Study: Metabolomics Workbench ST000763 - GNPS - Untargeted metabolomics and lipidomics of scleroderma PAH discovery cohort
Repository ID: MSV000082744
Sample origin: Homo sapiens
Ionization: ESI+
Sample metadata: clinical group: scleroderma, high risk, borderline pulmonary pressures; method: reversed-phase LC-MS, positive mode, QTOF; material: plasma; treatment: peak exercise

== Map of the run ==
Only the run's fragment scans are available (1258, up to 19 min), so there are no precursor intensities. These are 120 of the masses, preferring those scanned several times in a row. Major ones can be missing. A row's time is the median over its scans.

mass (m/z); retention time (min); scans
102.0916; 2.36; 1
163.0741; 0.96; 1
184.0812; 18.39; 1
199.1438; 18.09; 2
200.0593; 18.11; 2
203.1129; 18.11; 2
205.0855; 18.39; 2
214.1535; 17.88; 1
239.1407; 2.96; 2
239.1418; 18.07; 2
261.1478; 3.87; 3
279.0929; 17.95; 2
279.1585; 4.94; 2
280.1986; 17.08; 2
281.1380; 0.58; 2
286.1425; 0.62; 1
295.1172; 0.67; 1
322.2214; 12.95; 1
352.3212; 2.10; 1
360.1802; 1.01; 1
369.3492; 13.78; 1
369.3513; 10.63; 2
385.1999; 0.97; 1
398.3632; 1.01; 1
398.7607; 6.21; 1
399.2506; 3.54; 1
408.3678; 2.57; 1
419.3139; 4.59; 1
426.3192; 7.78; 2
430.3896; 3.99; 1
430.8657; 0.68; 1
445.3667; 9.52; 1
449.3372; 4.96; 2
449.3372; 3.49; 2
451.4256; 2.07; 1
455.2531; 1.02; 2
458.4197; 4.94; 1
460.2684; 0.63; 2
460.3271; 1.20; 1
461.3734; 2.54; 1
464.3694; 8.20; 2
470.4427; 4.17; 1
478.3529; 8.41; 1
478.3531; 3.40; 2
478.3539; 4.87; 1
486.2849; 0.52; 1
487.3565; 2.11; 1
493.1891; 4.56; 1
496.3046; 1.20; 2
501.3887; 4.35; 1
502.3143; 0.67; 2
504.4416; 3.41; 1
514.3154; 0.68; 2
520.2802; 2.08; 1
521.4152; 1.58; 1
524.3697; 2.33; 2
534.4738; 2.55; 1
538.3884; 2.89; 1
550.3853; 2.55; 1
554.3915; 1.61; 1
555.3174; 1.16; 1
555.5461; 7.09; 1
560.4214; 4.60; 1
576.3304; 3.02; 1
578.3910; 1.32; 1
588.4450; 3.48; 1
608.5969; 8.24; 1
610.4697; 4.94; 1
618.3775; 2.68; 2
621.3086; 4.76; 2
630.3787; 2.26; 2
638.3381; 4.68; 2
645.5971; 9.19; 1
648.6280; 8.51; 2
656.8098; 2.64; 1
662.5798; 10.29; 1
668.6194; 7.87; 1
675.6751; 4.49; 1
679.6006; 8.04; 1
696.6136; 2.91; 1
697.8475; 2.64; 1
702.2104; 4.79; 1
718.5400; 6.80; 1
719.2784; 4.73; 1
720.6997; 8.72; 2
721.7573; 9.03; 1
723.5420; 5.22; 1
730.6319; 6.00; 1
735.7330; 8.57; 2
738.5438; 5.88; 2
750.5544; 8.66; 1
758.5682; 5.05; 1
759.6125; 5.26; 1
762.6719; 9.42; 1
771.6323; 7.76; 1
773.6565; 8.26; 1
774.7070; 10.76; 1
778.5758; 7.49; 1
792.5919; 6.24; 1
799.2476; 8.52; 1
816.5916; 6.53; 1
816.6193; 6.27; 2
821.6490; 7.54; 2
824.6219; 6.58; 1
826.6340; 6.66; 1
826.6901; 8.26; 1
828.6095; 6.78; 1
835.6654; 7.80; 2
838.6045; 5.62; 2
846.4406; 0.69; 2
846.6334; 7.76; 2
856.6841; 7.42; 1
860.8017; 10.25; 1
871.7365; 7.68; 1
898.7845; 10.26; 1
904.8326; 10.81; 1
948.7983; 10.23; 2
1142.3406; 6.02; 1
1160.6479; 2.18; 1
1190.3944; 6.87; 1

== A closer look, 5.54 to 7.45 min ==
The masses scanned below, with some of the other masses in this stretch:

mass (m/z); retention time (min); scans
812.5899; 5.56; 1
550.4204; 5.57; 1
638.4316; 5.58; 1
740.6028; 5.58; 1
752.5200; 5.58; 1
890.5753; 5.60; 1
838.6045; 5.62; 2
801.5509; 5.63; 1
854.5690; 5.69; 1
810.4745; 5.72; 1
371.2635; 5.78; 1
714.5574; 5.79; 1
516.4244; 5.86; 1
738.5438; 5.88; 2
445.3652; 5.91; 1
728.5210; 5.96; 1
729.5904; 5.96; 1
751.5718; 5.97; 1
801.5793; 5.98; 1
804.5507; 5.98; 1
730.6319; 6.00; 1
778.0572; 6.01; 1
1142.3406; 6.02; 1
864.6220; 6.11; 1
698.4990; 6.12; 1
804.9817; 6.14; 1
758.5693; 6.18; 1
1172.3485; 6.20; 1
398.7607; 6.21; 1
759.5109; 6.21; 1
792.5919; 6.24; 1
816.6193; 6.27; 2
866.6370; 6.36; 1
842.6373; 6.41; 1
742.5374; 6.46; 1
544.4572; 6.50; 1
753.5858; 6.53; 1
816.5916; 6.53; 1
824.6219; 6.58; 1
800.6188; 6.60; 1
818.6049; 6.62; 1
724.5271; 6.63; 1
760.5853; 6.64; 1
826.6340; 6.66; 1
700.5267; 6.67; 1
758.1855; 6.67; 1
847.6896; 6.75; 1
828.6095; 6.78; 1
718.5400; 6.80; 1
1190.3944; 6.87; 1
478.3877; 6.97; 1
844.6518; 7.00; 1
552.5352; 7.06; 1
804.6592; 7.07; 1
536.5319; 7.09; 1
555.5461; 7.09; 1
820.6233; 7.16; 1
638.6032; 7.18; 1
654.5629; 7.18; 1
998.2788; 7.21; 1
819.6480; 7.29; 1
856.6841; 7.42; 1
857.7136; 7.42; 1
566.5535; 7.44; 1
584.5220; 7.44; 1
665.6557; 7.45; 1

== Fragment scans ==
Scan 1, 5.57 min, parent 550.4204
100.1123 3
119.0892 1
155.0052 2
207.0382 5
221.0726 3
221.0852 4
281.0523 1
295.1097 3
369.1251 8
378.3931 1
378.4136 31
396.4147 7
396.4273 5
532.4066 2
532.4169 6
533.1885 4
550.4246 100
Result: Ion formula probably C29H61NO6P+. A better scan would help confirm this.

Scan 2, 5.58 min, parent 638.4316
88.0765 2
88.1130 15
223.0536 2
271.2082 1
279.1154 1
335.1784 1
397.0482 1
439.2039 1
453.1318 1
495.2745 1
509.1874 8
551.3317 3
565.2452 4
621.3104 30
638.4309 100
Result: By mass alone: 88.1130 C5H14N+, 88.0765 C4H10NO+. No formula scored well. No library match.

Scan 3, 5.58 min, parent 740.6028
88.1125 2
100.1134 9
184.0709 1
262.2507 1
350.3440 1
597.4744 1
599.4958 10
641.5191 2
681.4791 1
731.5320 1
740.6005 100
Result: Ion formula probably C43H82NO8+.

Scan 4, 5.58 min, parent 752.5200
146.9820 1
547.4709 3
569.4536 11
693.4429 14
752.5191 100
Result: Ion formula C40H76NNaO8P+; adduct and structure open.

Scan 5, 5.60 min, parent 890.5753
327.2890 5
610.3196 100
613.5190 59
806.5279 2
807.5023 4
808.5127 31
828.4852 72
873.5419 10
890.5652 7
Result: Ion formula C46H85NO13P+; adduct and structure open. Some main peaks are unassigned, so the spectrum may be mixed.

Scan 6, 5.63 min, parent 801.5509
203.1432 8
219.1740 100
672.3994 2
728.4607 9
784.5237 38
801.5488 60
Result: Losses from the precursor: NH3 to 784.5237. Assigned product ions: 784.5237 C48H70N3O6+, 728.4607 C44H62N3O6+, 219.1740 C15H23O+. [M+NH4]+ of C48H69N3O6; best candidate, uncertain: Irganox 3114, CC(C)(C)c1cc(Cn2c(=O)n(Cc3cc(C(C)(C)C)c(O)c(C(C)(C)C)c3)c(=O)n(Cc3cc(C(C)(C)C)c(O)c(C(C)(C)C)c3)c2=O)cc(C(C)(C)C)c1O. Class: Benzene and substituted derivatives.
Structure candidates for C48H69N3O6 [M+NH4]+, most likely first:
Irganox 3114, CC(C)(C)c1cc(Cn2c(=O)n(Cc3cc(C(C)(C)C)c(O)c(C(C)(C)C)c3)c(=O)n(Cc3cc(C(C)(C)C)c(O)c(C(C)(C)C)c3)c2=O)cc(C(C)(C)C)c1O: 66%
something else: 34%

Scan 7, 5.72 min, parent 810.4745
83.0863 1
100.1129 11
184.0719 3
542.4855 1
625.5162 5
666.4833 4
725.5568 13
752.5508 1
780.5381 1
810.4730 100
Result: By mass alone: 100.1129 C6H14N+, 83.0863 C6H11+. No formula scored well. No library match.

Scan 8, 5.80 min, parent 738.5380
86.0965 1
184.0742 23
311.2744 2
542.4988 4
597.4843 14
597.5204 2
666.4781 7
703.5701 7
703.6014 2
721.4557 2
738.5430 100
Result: Losses from the precursor: C2H8NO4P to 597.5204. Assigned ions: 311.2744 C23H35+, 184.0742 C5H15NO4P+. Ion formula probably C42H77NO7P+.

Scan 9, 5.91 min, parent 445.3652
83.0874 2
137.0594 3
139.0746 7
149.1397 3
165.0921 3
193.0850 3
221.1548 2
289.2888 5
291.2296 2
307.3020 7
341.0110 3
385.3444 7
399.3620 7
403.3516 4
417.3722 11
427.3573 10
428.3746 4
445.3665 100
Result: Losses from the precursor: H2O to 427.3573, CO to 417.3722, CH2O2 to 399.3620, C2H4O2 to 385.3444. Ion formula C29H49O3+; adduct and structure open. A better scan would help confirm this.
Structure candidates for C29H48O3 [M+H]+, most likely first:
CC(=O)Oc1cc(C)c2c(c1)CCC(C)(CCCC(C)CCCC(C)CCCC(C)C)O2: 9%
CC(=CCC1=C(C)C(=O)C2(C)OC2(C)C1=O)CCCC(C)CCCC(C)CCCC(C)C: 4%
something else: 87%

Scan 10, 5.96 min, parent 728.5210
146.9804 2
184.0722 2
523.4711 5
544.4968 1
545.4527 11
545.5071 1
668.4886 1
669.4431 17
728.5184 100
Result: Ion formula probably C38H76NNaO8P+.

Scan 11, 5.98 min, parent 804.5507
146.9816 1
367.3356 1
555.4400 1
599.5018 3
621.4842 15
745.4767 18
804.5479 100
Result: Losses from the precursor: C3H9N to 745.4767. Peaks explained: 745.4767 C41H71NaO8P+, 146.9816 C2H5NaO4P+. C44H80NNaO8P+; most likely C44H80NO8P as [M+Na]+. No structure assigned. Class: Glycerophospholipids.

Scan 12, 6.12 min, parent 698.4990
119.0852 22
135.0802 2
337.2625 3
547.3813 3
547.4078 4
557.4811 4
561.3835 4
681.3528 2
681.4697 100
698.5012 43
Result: Peaks explained: 681.4697 C42H65O7+, 561.3835 C33H53O7+, 119.0852 C9H11+. Ion formula probably C42H68NO7+.
Structure candidates for C42H64O7 [M+NH4]+, most likely first:
CCCCCCCCCCCCCCCCCC(=O)OCC(O)C1OC(c2ccc(C)c(C)c2)OC2COC(c3ccc(C)c(C)c3)OC21: 14%
something else: 86%

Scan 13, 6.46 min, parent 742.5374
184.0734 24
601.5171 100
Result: Losses from the precursor: C2H8NO4P to 601.5171. Ion formula probably C41H77NO8P+.

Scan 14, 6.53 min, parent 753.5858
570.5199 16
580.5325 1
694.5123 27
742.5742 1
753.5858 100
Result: Losses from the precursor: C3H9N to 694.5123. Ion formula probably C41H83N2NaO6P+. Class: Sphingolipids.

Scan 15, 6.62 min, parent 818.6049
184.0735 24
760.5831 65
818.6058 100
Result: C48H85NO7P+; most likely C48H84NO7P as [M+H]+. No structure assigned.

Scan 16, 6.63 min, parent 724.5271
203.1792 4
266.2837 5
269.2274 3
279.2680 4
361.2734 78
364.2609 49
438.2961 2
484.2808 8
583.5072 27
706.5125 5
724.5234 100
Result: [M+H]+ of PE O-36:5, C41H74NO7P; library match, given at the level the spectrum supports.

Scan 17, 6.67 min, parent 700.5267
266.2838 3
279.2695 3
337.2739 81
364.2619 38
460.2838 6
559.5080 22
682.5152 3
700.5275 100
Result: Losses from the precursor: C2H8NO4P to 559.5080. Tentatively the lipid PE O-34:3 (C39H74NO7P, [M+H]+).

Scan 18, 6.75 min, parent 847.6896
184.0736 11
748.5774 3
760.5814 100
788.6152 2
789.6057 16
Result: Ion formula probably C47H96N2O8P+. A better scan would help confirm this.

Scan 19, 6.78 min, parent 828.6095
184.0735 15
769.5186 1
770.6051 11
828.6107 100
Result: C46H87NO9P+; most likely C46H86NO9P as [M+H]+. No structure assigned. A better scan would help confirm this.

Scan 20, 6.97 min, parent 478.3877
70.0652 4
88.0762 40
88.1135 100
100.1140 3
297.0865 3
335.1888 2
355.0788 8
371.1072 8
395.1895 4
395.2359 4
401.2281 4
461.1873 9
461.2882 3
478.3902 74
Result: Ion formula probably C29H52NO4+. A better scan would help confirm this.

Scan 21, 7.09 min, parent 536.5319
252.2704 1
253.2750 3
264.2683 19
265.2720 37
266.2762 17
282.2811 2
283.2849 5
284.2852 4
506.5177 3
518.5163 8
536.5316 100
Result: Ion formula probably C35H68NO2+. What was isolated is the M+2 isotope of that ion.

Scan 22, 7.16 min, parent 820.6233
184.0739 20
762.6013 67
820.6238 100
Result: Ion formula probably C48H87NO7P+. A better scan would help confirm this.

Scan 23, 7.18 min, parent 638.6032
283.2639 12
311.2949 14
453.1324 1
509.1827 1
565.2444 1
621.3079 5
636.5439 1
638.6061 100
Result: Ion formula probably C40H80NO4+.

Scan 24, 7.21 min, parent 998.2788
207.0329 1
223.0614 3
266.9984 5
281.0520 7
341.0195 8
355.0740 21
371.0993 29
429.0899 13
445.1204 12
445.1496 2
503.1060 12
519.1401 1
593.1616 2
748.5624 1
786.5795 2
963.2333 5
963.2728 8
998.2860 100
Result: Likely siloxane background ion.

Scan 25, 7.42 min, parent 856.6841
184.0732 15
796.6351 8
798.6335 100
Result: Ion formula probably C49H95NO8P+.

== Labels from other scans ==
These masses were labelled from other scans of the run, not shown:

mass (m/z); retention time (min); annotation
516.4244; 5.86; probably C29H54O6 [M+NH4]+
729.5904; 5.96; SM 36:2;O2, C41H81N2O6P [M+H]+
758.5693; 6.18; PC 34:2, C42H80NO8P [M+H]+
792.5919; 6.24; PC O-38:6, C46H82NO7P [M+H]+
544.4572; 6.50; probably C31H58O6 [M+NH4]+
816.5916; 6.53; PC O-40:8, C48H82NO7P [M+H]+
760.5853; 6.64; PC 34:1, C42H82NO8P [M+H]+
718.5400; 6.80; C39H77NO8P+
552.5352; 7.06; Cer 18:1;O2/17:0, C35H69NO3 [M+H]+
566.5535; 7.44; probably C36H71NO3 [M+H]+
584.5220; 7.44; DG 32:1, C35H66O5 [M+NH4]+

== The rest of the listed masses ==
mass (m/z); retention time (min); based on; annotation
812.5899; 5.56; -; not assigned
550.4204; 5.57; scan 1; tentatively C29H61NO6P+
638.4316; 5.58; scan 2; not assigned
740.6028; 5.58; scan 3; tentatively C43H82NO8+
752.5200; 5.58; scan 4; probably C40H76NNaO8P+
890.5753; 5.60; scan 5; probably C46H85NO13P+ (the spectrum may be mixed)
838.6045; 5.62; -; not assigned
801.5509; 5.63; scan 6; tentatively Irganox 3114, C48H69N3O6 [M+NH4]+, usually a lab contaminant
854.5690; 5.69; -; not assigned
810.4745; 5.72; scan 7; not assigned
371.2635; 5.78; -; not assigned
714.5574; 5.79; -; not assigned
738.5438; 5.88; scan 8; tentatively C42H77NO7P+
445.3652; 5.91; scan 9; probably C29H49O3+
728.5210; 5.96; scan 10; tentatively C38H76NNaO8P+
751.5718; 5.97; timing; probably [M+Na]+ of the molecule that gives 729.5904 (SM 36:2;O2)
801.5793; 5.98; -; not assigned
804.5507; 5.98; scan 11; probably C44H80NO8P [M+Na]+
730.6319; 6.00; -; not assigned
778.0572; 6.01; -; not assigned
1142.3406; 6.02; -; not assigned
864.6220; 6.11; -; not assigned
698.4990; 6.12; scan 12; tentatively C42H68NO7+
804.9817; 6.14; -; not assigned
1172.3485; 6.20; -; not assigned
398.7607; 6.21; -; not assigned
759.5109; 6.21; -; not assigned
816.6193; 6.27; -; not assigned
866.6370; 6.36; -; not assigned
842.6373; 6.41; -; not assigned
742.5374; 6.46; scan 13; tentatively C41H77NO8P+
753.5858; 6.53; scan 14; tentatively C41H83N2NaO6P+
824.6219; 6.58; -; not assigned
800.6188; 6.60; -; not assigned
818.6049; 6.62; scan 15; probably C48H84NO7P [M+H]+
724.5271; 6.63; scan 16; putatively PE O-36:5, C41H74NO7P [M+H]+
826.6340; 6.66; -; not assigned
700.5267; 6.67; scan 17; tentatively PE O-34:3, C39H74NO7P [M+H]+
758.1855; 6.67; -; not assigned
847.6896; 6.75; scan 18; tentatively C47H96N2O8P+
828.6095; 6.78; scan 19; probably C46H86NO9P [M+H]+
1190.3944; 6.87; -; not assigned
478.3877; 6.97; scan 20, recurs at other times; tentatively C29H52NO4+ (perhaps background, or a peak's tail)
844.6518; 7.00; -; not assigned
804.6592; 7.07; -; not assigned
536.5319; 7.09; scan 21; perhaps an isotope peak of C35H68NO2+
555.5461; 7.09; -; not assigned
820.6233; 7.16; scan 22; tentatively C48H87NO7P+
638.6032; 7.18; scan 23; tentatively C40H80NO4+
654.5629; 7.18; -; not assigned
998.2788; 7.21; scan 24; probably a siloxane background ion
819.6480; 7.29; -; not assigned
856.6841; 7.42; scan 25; tentatively C49H95NO8P+
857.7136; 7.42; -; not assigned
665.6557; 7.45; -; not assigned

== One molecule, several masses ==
- At 5.96 min, 2 masses probably come from one molecule, SM 36:2;O2 (C41H81N2O6P): 729.5904 [M+H]+ and 751.5718 [M+Na]+.